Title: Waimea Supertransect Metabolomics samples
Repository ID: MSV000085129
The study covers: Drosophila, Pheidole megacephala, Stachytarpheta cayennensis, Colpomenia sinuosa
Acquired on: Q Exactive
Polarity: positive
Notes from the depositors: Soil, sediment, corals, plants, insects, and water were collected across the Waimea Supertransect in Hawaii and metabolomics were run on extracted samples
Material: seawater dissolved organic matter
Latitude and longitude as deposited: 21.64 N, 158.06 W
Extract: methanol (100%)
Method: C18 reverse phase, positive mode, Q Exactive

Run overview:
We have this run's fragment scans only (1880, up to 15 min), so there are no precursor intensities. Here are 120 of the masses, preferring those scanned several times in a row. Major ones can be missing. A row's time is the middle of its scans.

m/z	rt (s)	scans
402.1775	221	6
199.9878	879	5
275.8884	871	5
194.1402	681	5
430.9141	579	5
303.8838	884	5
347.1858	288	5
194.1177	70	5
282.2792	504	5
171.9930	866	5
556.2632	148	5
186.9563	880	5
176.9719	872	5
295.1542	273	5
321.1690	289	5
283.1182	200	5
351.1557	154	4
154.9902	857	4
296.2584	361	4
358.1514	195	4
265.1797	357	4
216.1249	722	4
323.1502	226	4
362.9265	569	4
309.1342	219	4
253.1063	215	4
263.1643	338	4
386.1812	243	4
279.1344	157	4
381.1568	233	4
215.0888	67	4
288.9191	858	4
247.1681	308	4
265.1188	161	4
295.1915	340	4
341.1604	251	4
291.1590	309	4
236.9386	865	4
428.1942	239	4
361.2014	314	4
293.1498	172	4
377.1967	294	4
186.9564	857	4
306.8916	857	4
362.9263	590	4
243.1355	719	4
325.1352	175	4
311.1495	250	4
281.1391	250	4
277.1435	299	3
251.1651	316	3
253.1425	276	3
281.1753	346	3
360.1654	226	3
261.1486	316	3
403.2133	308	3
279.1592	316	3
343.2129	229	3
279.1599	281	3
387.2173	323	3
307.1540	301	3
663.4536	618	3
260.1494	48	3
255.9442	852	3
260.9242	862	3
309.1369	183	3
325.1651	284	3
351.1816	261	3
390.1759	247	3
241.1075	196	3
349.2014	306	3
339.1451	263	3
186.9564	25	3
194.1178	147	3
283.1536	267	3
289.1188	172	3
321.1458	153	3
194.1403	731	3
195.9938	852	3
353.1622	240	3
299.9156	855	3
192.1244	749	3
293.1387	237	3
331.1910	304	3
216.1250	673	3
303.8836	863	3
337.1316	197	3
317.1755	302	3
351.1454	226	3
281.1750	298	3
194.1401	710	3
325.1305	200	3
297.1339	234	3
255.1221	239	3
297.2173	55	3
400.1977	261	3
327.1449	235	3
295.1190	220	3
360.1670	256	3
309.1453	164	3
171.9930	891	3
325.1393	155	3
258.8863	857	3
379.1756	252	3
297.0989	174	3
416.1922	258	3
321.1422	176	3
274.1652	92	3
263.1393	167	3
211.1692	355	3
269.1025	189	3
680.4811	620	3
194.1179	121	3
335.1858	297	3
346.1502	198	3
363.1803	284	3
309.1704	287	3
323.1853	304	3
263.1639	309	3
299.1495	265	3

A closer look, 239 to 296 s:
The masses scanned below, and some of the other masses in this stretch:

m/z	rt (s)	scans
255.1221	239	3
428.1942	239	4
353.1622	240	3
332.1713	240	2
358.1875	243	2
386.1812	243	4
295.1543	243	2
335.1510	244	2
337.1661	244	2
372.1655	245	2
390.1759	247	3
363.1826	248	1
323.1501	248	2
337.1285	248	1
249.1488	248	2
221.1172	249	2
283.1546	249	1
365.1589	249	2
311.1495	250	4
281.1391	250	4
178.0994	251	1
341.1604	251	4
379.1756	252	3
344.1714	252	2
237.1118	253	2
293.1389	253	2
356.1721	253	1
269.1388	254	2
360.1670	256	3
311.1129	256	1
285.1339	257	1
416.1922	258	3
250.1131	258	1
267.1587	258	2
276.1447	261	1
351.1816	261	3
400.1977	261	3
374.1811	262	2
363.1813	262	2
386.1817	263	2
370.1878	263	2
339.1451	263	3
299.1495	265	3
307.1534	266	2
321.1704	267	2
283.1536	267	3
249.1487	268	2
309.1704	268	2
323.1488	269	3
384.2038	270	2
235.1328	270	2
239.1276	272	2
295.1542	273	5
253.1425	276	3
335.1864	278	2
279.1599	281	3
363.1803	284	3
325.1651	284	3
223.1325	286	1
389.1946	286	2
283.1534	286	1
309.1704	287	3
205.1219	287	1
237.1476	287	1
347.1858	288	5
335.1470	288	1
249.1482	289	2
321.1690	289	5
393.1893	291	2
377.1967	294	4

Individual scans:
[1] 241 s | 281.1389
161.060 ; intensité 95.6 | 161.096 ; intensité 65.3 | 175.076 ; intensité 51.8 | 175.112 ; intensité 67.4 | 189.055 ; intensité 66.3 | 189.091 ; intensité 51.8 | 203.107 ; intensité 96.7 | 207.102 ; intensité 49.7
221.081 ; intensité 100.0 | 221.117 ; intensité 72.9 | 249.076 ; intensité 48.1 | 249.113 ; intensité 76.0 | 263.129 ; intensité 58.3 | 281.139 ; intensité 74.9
Likely formula C15H20O5 ([M+H]+, ion C15H21O5+). Estimated probability 0.72.
Peaks: 281.139 precursor | 263.129 C15H19O4+ loss of H2O | 249.113 C14H17O4+ loss of CH4O | 221.081 C12H13O4+ loss of C3H8O | 207.102 C12H15O3+ loss of C3H6O2 | 203.107 C13H15O2+ loss of C2H6O3 | 189.091 C12H13O2+ loss of C3H8O3 | 175.112 C12H15O+ | 175.076 C11H11O2+ | 161.096 C11H13O+ | 161.060 C10H9O2+

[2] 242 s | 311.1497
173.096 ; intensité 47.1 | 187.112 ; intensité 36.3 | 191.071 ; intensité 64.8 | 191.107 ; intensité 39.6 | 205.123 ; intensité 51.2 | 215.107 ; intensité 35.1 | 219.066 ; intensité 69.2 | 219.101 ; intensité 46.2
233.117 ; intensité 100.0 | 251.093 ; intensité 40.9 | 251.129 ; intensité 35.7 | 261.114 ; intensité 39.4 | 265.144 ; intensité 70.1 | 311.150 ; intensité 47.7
Likely formula C16H22O6 ([M+H]+, ion C16H23O6+). Estimated probability 0.96.
Peaks: 311.150 precursor | 265.144 C15H21O4+ loss of CH2O2 | 261.114 C15H17O4+ | 251.129 C14H19O4+ loss of C2H4O2 | 251.093 C13H15O5+ loss of C3H8O | 233.117 C14H17O3+ loss of C2H6O3 | 219.101 C13H15O3+ loss of C3H8O3 | 215.107 C14H15O2+ | 205.123 C13H17O2+ | 191.107 C12H15O2+ | 191.071 C11H11O3+ | 187.112 C13H15O+ | 173.096 C12H13O+

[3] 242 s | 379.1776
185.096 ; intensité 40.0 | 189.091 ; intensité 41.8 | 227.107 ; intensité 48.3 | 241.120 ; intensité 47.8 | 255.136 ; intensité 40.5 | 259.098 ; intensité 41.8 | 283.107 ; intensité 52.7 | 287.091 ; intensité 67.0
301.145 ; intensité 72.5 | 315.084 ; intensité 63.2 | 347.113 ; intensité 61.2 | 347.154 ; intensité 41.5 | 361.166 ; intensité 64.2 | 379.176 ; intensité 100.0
Composition C20H27O7+; not identified further. Estimated probability 1.00.
Peaks: 379.176 precursor | 361.166 C20H25O6+ loss of H2O | 301.145 C18H21O4+ loss of C2H6O3 | 259.098 C15H15O4+ | 227.107 C15H15O2+ | 189.091 C12H13O2+ | 185.096 C13H13O+

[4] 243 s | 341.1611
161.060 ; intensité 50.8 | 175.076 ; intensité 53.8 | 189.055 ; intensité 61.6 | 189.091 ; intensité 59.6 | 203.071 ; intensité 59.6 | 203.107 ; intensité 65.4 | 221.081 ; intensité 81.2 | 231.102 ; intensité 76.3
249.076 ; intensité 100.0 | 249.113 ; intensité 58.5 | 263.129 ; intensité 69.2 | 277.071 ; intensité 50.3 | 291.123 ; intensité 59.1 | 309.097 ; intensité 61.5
Likely formula C17H24O7 ([M+H]+, ion C17H25O7+). Estimated probability 0.84.
Peaks: 291.123 C16H19O5+ | 263.129 C15H19O4+ loss of C2H6O3 | 249.113 C14H17O4+ loss of C3H8O3 | 231.102 C14H15O3+ | 221.081 C12H13O4+ | 203.107 C13H15O2+ | 189.091 C12H13O2+ | 175.076 C11H11O2+ | 161.060 C10H9O2+

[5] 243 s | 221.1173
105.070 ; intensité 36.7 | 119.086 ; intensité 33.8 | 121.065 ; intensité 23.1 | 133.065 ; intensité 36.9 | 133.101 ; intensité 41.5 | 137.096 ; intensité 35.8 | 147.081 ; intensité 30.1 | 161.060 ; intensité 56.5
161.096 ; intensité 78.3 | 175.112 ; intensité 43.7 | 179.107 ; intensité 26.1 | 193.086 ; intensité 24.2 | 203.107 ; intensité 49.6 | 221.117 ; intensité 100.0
Composition C13H17O3+; not identified further. Estimated probability 1.00.
Peaks: 221.117 precursor | 203.107 C13H15O2+ loss of H2O | 193.086 C11H13O3+ loss of C2H4 | 179.107 C11H15O2+ loss of C2H2O | 175.112 C12H15O+ loss of CH2O2 | 161.096 C11H13O+ loss of C2H4O2 | 161.060 C10H9O2+ loss of C3H8O | 147.081 C10H11O+ loss of C3H6O2 | 137.096 C9H13O+ loss of C4H4O2 | 133.101 C10H13+ loss of C3H4O3 | 133.065 C9H9O+ loss of C4H8O2 | 121.065 C8H9O+ | 119.086 C9H11+ | 105.070 C8H9+

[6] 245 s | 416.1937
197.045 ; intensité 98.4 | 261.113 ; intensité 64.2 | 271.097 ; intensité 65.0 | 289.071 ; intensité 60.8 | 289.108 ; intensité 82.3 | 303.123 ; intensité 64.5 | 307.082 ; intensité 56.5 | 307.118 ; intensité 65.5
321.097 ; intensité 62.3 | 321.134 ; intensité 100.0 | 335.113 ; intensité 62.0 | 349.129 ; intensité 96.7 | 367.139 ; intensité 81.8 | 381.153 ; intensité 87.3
Likely formula C19H26O9 ([M+NH4]+, ion C19H30NO9+). Estimated probability 0.89.
Peaks: 367.139 C18H23O8+ | 349.129 C18H21O7+ | 335.113 C17H19O7+ | 321.134 C17H21O6+ | 321.097 C16H17O7+ | 307.118 C16H19O6+ | 303.123 C17H19O5+ | 289.108 C16H17O5+ | 271.097 C16H15O4+ | 197.045 C9H9O5+

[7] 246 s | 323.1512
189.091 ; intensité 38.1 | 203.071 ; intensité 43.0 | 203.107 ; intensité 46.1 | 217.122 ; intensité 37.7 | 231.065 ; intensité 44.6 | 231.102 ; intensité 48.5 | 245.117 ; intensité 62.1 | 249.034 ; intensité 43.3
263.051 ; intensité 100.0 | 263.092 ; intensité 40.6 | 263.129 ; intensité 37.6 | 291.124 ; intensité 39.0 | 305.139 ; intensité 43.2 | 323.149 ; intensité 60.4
Likely formula C17H22O6 ([M+H]+, ion C17H23O6+). Estimated probability 0.85.
Peaks: 323.149 precursor | 305.139 C17H21O5+ loss of H2O | 291.124 C16H19O5+ loss of CH4O | 263.129 C15H19O4+ loss of C2H4O2 | 263.092 C14H15O5+ loss of C3H8O | 245.117 C15H17O3+ loss of C2H6O3 | 231.102 C14H15O3+ loss of C3H8O3 | 217.122 C14H17O2+ | 203.107 C13H15O2+ | 203.071 C12H11O3+ | 189.091 C12H13O2+

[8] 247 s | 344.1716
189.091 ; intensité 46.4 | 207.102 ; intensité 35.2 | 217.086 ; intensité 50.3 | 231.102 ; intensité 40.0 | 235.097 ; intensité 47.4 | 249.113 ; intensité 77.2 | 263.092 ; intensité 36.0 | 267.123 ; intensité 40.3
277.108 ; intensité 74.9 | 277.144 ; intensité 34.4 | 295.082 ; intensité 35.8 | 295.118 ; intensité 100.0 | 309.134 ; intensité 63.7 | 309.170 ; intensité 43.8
Probably not a sample metabolite as such: calcium adduct ion, CaC13H31NO5Na+. Estimated probability 0.66.

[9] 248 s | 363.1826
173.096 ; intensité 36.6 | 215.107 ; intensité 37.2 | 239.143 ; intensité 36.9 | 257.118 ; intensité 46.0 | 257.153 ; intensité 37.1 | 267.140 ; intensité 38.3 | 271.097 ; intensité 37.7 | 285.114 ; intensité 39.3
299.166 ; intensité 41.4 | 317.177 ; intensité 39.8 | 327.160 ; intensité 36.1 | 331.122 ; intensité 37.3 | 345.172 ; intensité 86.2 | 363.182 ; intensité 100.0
Best ion formula, uncertain: C20H27O6+. A better scan would help confirm this. Estimated probability 0.61.
Peaks: 363.182 precursor | 345.172 C20H25O5+ loss of H2O | 327.160 C20H23O4+ loss of 2 H2O | 317.177 C19H25O4+ loss of CH2O2 | 299.166 C19H23O3+ loss of CH2O2 + H2O | 285.114 C17H17O4+ | 267.140 C18H19O2+ | 257.153 C17H21O2+ | 257.118 C16H17O3+ | 239.143 C17H19O+ | 215.107 C14H15O2+ | 173.096 C12H13O+

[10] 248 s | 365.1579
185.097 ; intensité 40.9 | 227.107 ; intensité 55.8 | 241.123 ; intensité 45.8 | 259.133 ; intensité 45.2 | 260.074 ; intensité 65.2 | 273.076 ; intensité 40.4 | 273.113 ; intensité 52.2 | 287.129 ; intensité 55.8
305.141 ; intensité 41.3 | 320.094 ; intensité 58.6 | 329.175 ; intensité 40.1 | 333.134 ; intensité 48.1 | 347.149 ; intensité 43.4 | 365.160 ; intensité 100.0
Likely formula C19H24O7 ([M+H]+, ion C19H25O7+). Estimated probability 0.80.
Peaks: 365.160 precursor | 347.149 C19H23O6+ loss of H2O | 333.134 C18H21O6+ loss of CH4O | 305.141 C17H21O5+ loss of C2H4O2 | 287.129 C17H19O4+ loss of C2H6O3 | 273.113 C16H17O4+ loss of C3H8O3 | 259.133 C16H19O3+ | 241.123 C16H17O2+ | 227.107 C15H15O2+ | 185.097 C13H13O+

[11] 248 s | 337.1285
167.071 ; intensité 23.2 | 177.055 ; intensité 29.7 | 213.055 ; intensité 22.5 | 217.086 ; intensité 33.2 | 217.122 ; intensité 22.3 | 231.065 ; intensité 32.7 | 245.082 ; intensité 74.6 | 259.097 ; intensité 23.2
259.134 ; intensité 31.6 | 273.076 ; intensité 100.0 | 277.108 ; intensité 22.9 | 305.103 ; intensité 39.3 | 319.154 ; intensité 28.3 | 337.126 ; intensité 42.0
Likely formula C17H20O7 ([M+H]+, ion C17H21O7+). Estimated probability 0.78.
Peaks: 337.126 precursor | 305.103 C16H17O6+ loss of CH4O | 277.108 C15H17O5+ loss of C2H4O2 | 273.076 C15H13O5+ | 259.134 C16H19O3+ loss of CH2O4 | 259.097 C15H15O4+ loss of C2H6O3 | 245.082 C14H13O4+ loss of C3H8O3 | 231.065 C13H11O4+ | 217.086 C13H13O3+ | 177.055 C10H9O3+ | 167.071 C9H11O3+

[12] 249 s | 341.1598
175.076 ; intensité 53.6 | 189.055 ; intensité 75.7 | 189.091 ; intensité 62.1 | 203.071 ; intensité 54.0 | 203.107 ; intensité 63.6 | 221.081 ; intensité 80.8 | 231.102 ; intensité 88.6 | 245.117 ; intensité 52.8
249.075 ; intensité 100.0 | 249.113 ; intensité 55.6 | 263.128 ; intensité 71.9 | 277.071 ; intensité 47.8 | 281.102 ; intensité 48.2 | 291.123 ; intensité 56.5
Likely formula C17H24O7 ([M+H]+, ion C17H25O7+). Estimated probability 0.84.
Peaks: 291.123 C16H19O5+ | 281.102 C14H17O6+ loss of C3H8O | 263.128 C15H19O4+ loss of C2H6O3 | 249.113 C14H17O4+ loss of C3H8O3 | 245.117 C15H17O3+ | 231.102 C14H15O3+ | 221.081 C12H13O4+ | 203.107 C13H15O2+ | 189.091 C12H13O2+ | 175.076 C11H11O2+

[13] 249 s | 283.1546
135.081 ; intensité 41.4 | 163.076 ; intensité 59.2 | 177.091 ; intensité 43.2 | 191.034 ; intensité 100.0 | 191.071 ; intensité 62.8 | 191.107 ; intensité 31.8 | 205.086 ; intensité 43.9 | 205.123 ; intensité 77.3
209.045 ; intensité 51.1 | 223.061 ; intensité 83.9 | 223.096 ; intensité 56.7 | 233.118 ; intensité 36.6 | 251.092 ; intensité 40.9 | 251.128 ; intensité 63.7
Composition C15H23O5+; not identified further. Estimated probability 0.99.
Peaks: 251.128 C14H19O4+ loss of CH4O | 233.118 C14H17O3+ | 223.096 C12H15O4+ loss of C3H8O | 205.123 C13H17O2+ loss of C2H6O3 | 205.086 C12H13O3+ | 191.107 C12H15O2+ loss of C3H8O3 | 177.091 C11H13O2+ | 163.076 C10H11O2+ | 135.081 C9H11O+
Possible structures for C15H22O5 [M+H]+ (probability): artemisinin, CC1CCC2C(C)C(=O)OC3OC4(C)CCC1C32OO4 (25%) | not listed (75%)

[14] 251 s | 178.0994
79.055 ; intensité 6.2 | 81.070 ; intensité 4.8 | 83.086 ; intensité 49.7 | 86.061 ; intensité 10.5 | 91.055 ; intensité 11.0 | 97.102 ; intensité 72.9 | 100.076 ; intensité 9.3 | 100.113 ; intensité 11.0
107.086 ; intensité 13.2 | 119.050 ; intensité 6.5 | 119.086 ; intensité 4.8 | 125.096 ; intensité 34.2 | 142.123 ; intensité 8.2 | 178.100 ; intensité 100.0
Tentatively 8-chlorooctanamide, NC(=O)CCCCCCCCl (C8H16ClNO, [M+H]+). Estimated probability 0.63.
Peaks: 178.100 precursor | 142.123 C8H16NO+ loss of HCl | 100.113 C6H14N+ loss of C2H3ClO | 100.076 C5H10NO+ loss of C3H7Cl | 97.102 C7H13+ loss of CH4ClNO | 86.061 C4H8NO+ loss of C4H9Cl | 83.086 C6H11+ loss of C2H6ClNO | 81.070 C6H9+ | 79.055 C6H7+
Possible structures for C8H16ClNO [M+H]+ (probability): 8-chlorooctanamide, NC(=O)CCCCCCCCl (63%) | not listed (37%)

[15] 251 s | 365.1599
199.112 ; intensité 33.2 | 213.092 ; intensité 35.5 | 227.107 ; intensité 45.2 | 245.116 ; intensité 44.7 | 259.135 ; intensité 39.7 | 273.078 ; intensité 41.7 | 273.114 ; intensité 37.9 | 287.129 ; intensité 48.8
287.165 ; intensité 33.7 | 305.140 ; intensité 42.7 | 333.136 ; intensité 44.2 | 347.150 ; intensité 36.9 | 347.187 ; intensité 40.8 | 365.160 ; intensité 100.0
Likely formula C19H24O7 ([M+H]+, ion C19H25O7+). Estimated probability 0.75.
Peaks: 365.160 precursor | 347.150 C19H23O6+ loss of H2O | 333.136 C18H21O6+ loss of CH4O | 305.140 C17H21O5+ loss of C2H4O2 | 287.165 C18H23O3+ loss of CH2O4 | 287.129 C17H19O4+ loss of C2H6O3 | 273.114 C16H17O4+ loss of C3H8O3 | 259.135 C16H19O3+ | 227.107 C15H15O2+ | 213.092 C14H13O2+ | 199.112 C14H15O+

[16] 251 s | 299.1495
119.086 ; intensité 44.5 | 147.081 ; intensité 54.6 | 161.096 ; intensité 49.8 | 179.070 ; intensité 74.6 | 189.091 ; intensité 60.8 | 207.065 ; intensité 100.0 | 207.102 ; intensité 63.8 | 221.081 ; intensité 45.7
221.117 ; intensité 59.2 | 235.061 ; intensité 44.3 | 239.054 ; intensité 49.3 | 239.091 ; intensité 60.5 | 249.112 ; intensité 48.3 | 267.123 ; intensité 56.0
Likely formula C15H22O6 ([M+H]+, ion C15H23O6+). Estimated probability 0.85.
Peaks: 267.123 C14H19O5+ loss of CH4O | 249.112 C14H17O4+ | 239.091 C12H15O5+ loss of C3H8O | 221.117 C13H17O3+ loss of C2H6O3 | 221.081 C12H13O4+ | 207.102 C12H15O3+ loss of C3H8O3 | 189.091 C12H13O2+ | 179.070 C10H11O3+ | 161.096 C11H13O+ | 147.081 C10H11O+ | 119.086 C9H11+

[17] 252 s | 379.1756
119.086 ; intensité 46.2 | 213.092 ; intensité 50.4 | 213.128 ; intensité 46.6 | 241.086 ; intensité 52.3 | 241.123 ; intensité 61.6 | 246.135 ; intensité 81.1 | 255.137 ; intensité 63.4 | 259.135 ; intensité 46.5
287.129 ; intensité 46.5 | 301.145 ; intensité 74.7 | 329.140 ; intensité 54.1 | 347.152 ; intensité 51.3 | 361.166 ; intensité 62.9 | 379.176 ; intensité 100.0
Likely formula C20H26O7 ([M+H]+, ion C20H27O7+). Estimated probability 0.84.
Peaks: 379.176 precursor | 361.166 C20H25O6+ loss of H2O | 347.152 C19H23O6+ loss of CH4O | 329.140 C19H21O5+ | 301.145 C18H21O4+ loss of C2H6O3 | 287.129 C17H19O4+ loss of C3H8O3 | 259.135 C16H19O3+ | 255.137 C17H19O2+ | 241.123 C16H17O2+ | 213.128 C15H17O+ | 213.092 C14H13O2+ | 119.086 C9H11+
Possible structures for C20H26O7 [M+H]+ (probability): COC(=O)CC1OC(=O)C=C2C3(C)CCCC(C)(C(C)=O)C3C(O)C3OC213 (14%) | COC1C2OC(=O)C(C2C(C)C)C2C3OC3C3(CC(C(C)=O)C(=O)O3)C12C (in silico) (9%) | not listed (77%)

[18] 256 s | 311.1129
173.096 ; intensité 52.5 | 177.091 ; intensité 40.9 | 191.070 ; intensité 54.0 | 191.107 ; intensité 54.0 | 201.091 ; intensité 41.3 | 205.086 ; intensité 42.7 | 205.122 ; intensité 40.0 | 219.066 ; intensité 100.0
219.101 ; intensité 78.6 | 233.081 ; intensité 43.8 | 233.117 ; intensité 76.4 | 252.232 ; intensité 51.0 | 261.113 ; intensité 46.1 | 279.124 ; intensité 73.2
Best ion formula, uncertain: C15H19O7+. Estimated probability 0.89.
Peaks: 233.117 C14H17O3+ loss of CH2O4 | 233.081 C13H13O4+ loss of C2H6O3 | 219.101 C13H15O3+ loss of C2H4O4 | 219.066 C12H11O4+ loss of C3H8O3 | 205.122 C13H17O2+ | 205.086 C12H13O3+ | 201.091 C13H13O2+ | 191.107 C12H15O2+ | 191.070 C11H11O3+ | 177.091 C11H13O2+ | 173.096 C12H13O+

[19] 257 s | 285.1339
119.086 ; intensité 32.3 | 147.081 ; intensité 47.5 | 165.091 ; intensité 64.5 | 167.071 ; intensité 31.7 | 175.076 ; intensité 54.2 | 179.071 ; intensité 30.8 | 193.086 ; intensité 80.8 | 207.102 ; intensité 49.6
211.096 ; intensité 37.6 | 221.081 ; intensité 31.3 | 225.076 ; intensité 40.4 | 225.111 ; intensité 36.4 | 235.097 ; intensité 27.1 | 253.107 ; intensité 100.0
Likely formula C14H20O6 ([M+H]+, ion C14H21O6+). Estimated probability 0.94.
Peaks: 253.107 C13H17O5+ loss of CH4O | 235.097 C13H15O4+ | 225.076 C11H13O5+ loss of C3H8O | 221.081 C12H13O4+ | 211.096 C11H15O4+ loss of C3H6O2 | 207.102 C12H15O3+ loss of C2H6O3 | 193.086 C11H13O3+ loss of C3H8O3 | 179.071 C10H11O3+ | 175.076 C11H11O2+ | 167.071 C9H11O3+ | 165.091 C10H13O2+ | 147.081 C10H11O+ | 119.086 C9H11+

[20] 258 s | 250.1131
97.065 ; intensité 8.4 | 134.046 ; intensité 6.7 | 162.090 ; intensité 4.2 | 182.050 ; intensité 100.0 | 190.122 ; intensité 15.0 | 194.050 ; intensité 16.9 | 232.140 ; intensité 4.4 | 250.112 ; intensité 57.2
[M+H]+ of C11H15N5S, probably N-(3-methylbut-2-enyl)-2-methylsulfanyl-7H-purin-6-amine, CSc1nc(NCC=C(C)C)c2[nH]cnc2n1. Estimated probability 0.74. Likely class: Imidazopyrimidines.
Peaks: 250.112 precursor | 194.050 C7H8N5S+ from *CNc1nc(SC)nc2nc[nH]c12 | 190.122 C10H14N4+• | 182.050 C6H8N5S+ from *Nc1nc(SC)nc2nc[nH]c12 | 134.046 C5H4N5+
Possible structures for C11H15N5S [M+H]+ (probability): N-(3-methylbut-2-enyl)-2-methylsulfanyl-7H-purin-6-amine, CSc1nc(NCC=C(C)C)c2[nH]cnc2n1 (74%) | not listed (26%)

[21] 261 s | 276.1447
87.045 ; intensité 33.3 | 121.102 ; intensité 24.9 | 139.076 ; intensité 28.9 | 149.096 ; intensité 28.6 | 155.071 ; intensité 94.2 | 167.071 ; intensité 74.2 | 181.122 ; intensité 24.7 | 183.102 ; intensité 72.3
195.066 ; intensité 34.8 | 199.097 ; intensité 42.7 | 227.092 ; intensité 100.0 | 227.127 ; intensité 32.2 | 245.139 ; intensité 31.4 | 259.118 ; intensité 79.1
Likely formula C12H18O6 ([M+NH4]+, ion C12H22NO6+). Estimated probability 0.98.
Peaks: 259.118 C12H19O6+ loss of NH3 | 227.092 C11H15O5+ | 199.097 C10H15O4+ loss of C2H7NO2 | 195.066 C10H11O4+ | 183.102 C10H15O3+ loss of C2H7NO3 | 181.122 C11H17O2+ loss of CH5NO4 | 167.071 C9H11O3+ | 155.071 C8H11O3+ | 149.096 C10H13O+ | 139.076 C8H11O2+ | 121.102 C9H13+ | 87.045 C4H7O2+

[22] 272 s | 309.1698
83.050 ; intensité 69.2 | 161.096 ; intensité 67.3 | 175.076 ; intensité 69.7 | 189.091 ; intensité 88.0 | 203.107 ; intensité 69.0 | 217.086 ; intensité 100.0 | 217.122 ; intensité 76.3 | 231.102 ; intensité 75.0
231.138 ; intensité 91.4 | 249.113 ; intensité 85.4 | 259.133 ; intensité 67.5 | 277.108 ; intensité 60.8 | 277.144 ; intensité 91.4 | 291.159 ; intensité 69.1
Composition C17H25O5+; not identified further. Estimated probability 1.00.
Peaks: 291.159 C17H23O4+ loss of H2O | 277.144 C16H21O4+ loss of CH4O | 259.133 C16H19O3+ | 249.113 C14H17O4+ loss of C3H8O | 231.138 C15H19O2+ loss of C2H6O3 | 231.102 C14H15O3+ | 217.122 C14H17O2+ loss of C3H8O3 | 203.107 C13H15O2+ | 189.091 C12H13O2+ | 175.076 C11H11O2+ | 161.096 C11H13O+ | 83.050 C5H7O+

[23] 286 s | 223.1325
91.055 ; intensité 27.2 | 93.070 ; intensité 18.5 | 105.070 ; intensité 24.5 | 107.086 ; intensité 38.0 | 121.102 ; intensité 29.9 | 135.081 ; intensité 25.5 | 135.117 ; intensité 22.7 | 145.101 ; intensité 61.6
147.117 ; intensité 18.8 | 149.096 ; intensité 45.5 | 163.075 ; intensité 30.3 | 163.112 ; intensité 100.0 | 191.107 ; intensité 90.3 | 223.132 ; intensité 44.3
Level 3: related to the [M+H]+ ion of Methyl jasmonate, CCC=CCC1C(=O)CCC1CC(=O)OC, with -H2 (-2.0157 Da). That gives C13H18O3 ([M+H]+). Treat the relationship as a lead only.
Peaks: 223.132 precursor | 191.107 C12H15O2+ loss of CH4O | 163.112 C11H15O+ loss of C2H4O2 | 163.075 C10H11O2+ loss of C3H8O | 149.096 C10H13O+ loss of C3H6O2 | 147.117 C11H15+ loss of C2H4O3 | 145.101 C11H13+ loss of C2H6O3 | 121.102 C9H13+ | 107.086 C8H11+ | 105.070 C8H9+ | 93.070 C7H9+ | 91.055 C7H7+

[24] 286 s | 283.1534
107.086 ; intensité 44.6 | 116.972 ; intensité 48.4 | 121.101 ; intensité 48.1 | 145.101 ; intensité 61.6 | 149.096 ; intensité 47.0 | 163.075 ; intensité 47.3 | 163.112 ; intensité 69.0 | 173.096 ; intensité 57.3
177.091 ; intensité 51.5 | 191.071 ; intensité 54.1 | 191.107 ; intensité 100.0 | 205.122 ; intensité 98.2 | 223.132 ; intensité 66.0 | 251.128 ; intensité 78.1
Likely formula C15H22O5 ([M+H]+, ion C15H23O5+). Estimated probability 0.88.
Peaks: 251.128 C14H19O4+ loss of CH4O | 205.122 C13H17O2+ loss of C2H6O3 | 191.107 C12H15O2+ loss of C3H8O3 | 177.091 C11H13O2+ | 173.096 C12H13O+ | 163.112 C11H15O+ | 163.075 C10H11O2+ | 149.096 C10H13O+ | 145.101 C11H13+ | 121.101 C9H13+ | 107.086 C8H11+

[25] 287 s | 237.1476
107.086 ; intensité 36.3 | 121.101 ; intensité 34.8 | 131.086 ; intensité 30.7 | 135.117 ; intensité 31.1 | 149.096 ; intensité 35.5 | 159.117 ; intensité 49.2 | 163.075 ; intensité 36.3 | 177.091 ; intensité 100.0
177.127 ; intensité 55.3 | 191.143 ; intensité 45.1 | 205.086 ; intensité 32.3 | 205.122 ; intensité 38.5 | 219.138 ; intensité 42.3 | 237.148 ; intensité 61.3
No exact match. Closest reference: Walleminone, C=C1CC(O)C(O)C(C)C(=O)CC2C1CC2(C)C ([M+H-H2O]+ 235.1693), shifted by +1.9793 (+O -CH2). Ion formula C14H21O3+. The link is tentative.
Peaks: 237.148 precursor | 219.138 C14H19O2+ loss of H2O | 191.143 C13H19O+ loss of CH2O2 | 177.127 C12H17O+ loss of C2H4O2 | 177.091 C11H13O2+ loss of C3H8O | 163.075 C10H11O2+ loss of C4H10O | 159.117 C12H15+ loss of C2H6O3 | 149.096 C10H13O+ loss of C4H8O2 | 135.117 C10H15+ | 131.086 C10H11+ | 121.101 C9H13+ | 107.086 C8H11+

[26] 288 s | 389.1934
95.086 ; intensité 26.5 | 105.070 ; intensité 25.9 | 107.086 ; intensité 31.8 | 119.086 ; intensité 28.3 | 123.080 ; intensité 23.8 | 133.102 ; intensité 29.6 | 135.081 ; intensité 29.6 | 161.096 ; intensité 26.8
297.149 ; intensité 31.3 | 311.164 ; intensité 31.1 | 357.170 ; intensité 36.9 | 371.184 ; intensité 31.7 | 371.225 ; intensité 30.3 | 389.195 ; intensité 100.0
Composition C22H29O6+; not identified further. Estimated probability 1.00.
Peaks: 389.195 precursor | 357.170 C21H25O5+ loss of CH4O | 311.164 C20H23O3+ loss of C2H6O3 | 297.149 C19H21O3+ loss of C3H8O3 | 161.096 C11H13O+ | 135.081 C9H11O+ | 133.102 C10H13+ | 123.080 C8H11O+ | 119.086 C9H11+ | 107.086 C8H11+ | 105.070 C8H9+ | 95.086 C7H11+
Possible structures for C22H28O6 [M+H]+ (probability): Quassin, COC1=CC(C)C2CC3OC(=O)CC4C(C)=C(OC)C(=O)C(C2(C)C1=O)C34C (28%) | COC1=CC(C)C2CC3OC(=O)C=C4C(C)C5OCOC5C(C43C)C2(C)C1=O (3%) | not listed (69%)

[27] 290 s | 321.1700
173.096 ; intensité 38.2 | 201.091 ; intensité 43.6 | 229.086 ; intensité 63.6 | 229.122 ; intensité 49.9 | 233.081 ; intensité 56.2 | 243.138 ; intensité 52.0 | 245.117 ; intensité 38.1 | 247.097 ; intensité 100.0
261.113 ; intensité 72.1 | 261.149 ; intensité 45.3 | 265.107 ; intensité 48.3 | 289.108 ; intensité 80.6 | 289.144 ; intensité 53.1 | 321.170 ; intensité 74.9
Best ion formula, uncertain: C18H25O5+. Estimated probability 0.79.
Peaks: 321.170 precursor | 289.144 C17H21O4+ loss of CH4O | 265.107 C14H17O5+ loss of C4H8 | 261.149 C16H21O3+ loss of C2H4O2 | 261.113 C15H17O4+ loss of C3H8O | 247.097 C14H15O4+ loss of C4H10O | 245.117 C15H17O3+ loss of C3H8O2 | 243.138 C16H19O2+ loss of C2H6O3 | 233.081 C13H13O4+ loss of C5H12O | 229.122 C15H17O2+ loss of C3H8O3 | 201.091 C13H13O2+ | 173.096 C12H13O+

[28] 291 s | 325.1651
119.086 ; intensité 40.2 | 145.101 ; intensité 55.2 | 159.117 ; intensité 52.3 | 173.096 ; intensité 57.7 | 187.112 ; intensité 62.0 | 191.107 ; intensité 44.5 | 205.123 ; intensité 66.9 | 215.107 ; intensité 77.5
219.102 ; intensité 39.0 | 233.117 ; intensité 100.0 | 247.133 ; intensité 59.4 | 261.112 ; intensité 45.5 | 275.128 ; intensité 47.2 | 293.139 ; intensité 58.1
Likely formula C17H24O6 ([M+H]+, ion C17H25O6+). Estimated probability 0.89.
Peaks: 293.139 C16H21O5+ loss of CH4O | 275.128 C16H19O4+ | 261.112 C15H17O4+ | 247.133 C15H19O3+ loss of C2H6O3 | 233.117 C14H17O3+ loss of C3H8O3 | 219.102 C13H15O3+ | 215.107 C14H15O2+ | 205.123 C13H17O2+ | 191.107 C12H15O2+ | 187.112 C13H15O+ | 173.096 C12H13O+ | 159.117 C12H15+ | 145.101 C11H13+ | 119.086 C9H11+

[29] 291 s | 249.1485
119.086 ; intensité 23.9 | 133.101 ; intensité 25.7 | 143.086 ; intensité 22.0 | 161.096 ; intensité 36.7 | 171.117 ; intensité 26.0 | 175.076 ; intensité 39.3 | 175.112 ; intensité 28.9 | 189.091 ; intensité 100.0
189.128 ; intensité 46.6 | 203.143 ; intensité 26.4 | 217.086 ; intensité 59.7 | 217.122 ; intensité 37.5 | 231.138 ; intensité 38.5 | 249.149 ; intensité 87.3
Likely formula C15H20O3 ([M+H]+, ion C15H21O3+). Estimated probability 0.84.
Peaks: 249.149 precursor | 231.138 C15H19O2+ loss of H2O | 203.143 C14H19O+ loss of CH2O2 | 189.128 C13H17O+ loss of C2H4O2 | 189.091 C12H13O2+ loss of C3H8O | 175.112 C12H15O+ loss of C3H6O2 | 175.076 C11H11O2+ loss of C4H10O | 171.117 C13H15+ loss of C2H6O3 | 161.096 C11H13O+ loss of C4H8O2 | 143.086 C11H11+ | 133.101 C10H13+ | 119.086 C9H11+

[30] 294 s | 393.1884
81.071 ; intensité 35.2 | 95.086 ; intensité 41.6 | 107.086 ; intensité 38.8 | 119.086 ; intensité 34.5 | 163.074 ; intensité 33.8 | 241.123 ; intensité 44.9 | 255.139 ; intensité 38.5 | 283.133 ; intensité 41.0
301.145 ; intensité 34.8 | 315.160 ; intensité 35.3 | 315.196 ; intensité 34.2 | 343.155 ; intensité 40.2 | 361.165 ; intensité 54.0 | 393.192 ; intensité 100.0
Best ion formula, uncertain: C21H29O7+. A better scan would help confirm this. Estimated probability 0.89.
Peaks: 393.192 precursor | 361.165 C20H25O6+ loss of CH4O | 343.155 C20H23O5+ | 315.196 C20H27O3+ loss of CH2O4 | 315.160 C19H23O4+ loss of C2H6O3 | 301.145 C18H21O4+ loss of C3H8O3 | 283.133 C18H19O3+ | 255.139 C17H19O2+ | 241.123 C16H17O2+ | 119.086 C9H11+ | 107.086 C8H11+ | 95.086 C7H11+ | 81.071 C6H9+

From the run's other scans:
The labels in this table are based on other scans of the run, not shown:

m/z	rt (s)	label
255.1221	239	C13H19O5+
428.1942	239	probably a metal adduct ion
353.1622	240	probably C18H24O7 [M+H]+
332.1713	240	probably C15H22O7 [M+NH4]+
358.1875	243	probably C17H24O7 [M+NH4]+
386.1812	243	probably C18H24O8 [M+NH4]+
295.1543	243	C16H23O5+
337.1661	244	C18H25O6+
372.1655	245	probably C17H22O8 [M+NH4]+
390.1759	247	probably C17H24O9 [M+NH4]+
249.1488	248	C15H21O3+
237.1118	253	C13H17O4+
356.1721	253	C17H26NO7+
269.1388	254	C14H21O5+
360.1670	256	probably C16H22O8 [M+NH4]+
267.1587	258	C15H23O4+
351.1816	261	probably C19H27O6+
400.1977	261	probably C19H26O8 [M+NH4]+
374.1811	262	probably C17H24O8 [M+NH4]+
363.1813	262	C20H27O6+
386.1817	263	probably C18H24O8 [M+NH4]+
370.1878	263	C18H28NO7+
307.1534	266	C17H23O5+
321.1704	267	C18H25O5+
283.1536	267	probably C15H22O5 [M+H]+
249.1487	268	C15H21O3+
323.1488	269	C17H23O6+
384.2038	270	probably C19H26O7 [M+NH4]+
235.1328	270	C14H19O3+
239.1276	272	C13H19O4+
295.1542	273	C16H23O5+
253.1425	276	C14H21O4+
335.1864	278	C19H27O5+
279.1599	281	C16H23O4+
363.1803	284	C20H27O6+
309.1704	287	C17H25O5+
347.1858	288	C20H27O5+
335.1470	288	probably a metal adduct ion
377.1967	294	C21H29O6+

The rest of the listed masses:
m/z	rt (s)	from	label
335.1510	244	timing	probably [M+H-H2O]+ of the molecule that gives 353.1622 (C18H24O7)
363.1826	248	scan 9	tentatively C20H27O6+
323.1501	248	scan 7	probably C17H22O6 [M+H]+
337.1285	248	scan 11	probably C17H20O7 [M+H]+
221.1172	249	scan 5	C13H17O3+
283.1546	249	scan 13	C15H23O5+
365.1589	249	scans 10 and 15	probably C19H24O7 [M+H]+
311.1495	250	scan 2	probably C16H22O6 [M+H]+
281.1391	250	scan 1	probably C15H20O5 [M+H]+
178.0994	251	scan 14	tentatively 8-chlorooctanamide, C8H16ClNO [M+H]+
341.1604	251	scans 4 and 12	probably C17H24O7 [M+H]+
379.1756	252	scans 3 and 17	probably C20H26O7 [M+H]+
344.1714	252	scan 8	probably a calcium adduct ion
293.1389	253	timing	probably [M+H-H2O]+ of the molecule that gives 311.1495 (C16H22O6)
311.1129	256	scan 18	tentatively C15H19O7+
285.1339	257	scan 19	probably C14H20O6 [M+H]+
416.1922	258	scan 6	probably C19H26O9 [M+NH4]+
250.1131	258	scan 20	likely N-(3-methylbut-2-enyl)-2-methylsulfanyl-7H-purin-6-amine, C11H15N5S [M+H]+
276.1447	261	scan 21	probably C12H18O6 [M+NH4]+
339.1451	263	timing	probably [M+H-H2O]+ of the molecule that gives 374.1811 (C17H24O8)
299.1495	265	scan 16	probably C15H22O6 [M+H]+
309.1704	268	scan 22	C17H25O5+
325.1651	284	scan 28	probably C17H24O6 [M+H]+
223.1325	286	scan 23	probably C13H18O3 [M+H]+
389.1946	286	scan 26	C22H29O6+
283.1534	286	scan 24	probably C15H22O5 [M+H]+
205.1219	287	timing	probably [M+H-H2O]+ of the molecule that gives 223.1325 (C13H18O3)
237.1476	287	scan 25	C14H21O3+
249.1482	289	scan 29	probably C15H20O3 [M+H]+
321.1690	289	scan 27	tentatively C18H25O5+
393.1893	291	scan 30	tentatively C21H29O7+

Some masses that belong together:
- At 240 s, 2 masses probably come from one molecule, C18H24O7: 353.1622 [M+H]+ and 335.1510 [M+H-H2O]+.
- At 250 s, 2 masses probably come from one molecule, C16H22O6: 311.1495 [M+H]+ and 293.1389 [M+H-H2O]+.
- At 262 s, 2 masses probably come from one molecule, C17H24O8: 374.1811 [M+NH4]+ and 339.1451 [M+H-H2O]+.
- At 286 s, 2 masses probably come from one molecule, C13H18O3: 223.1325 [M+H]+ and 205.1219 [M+H-H2O]+.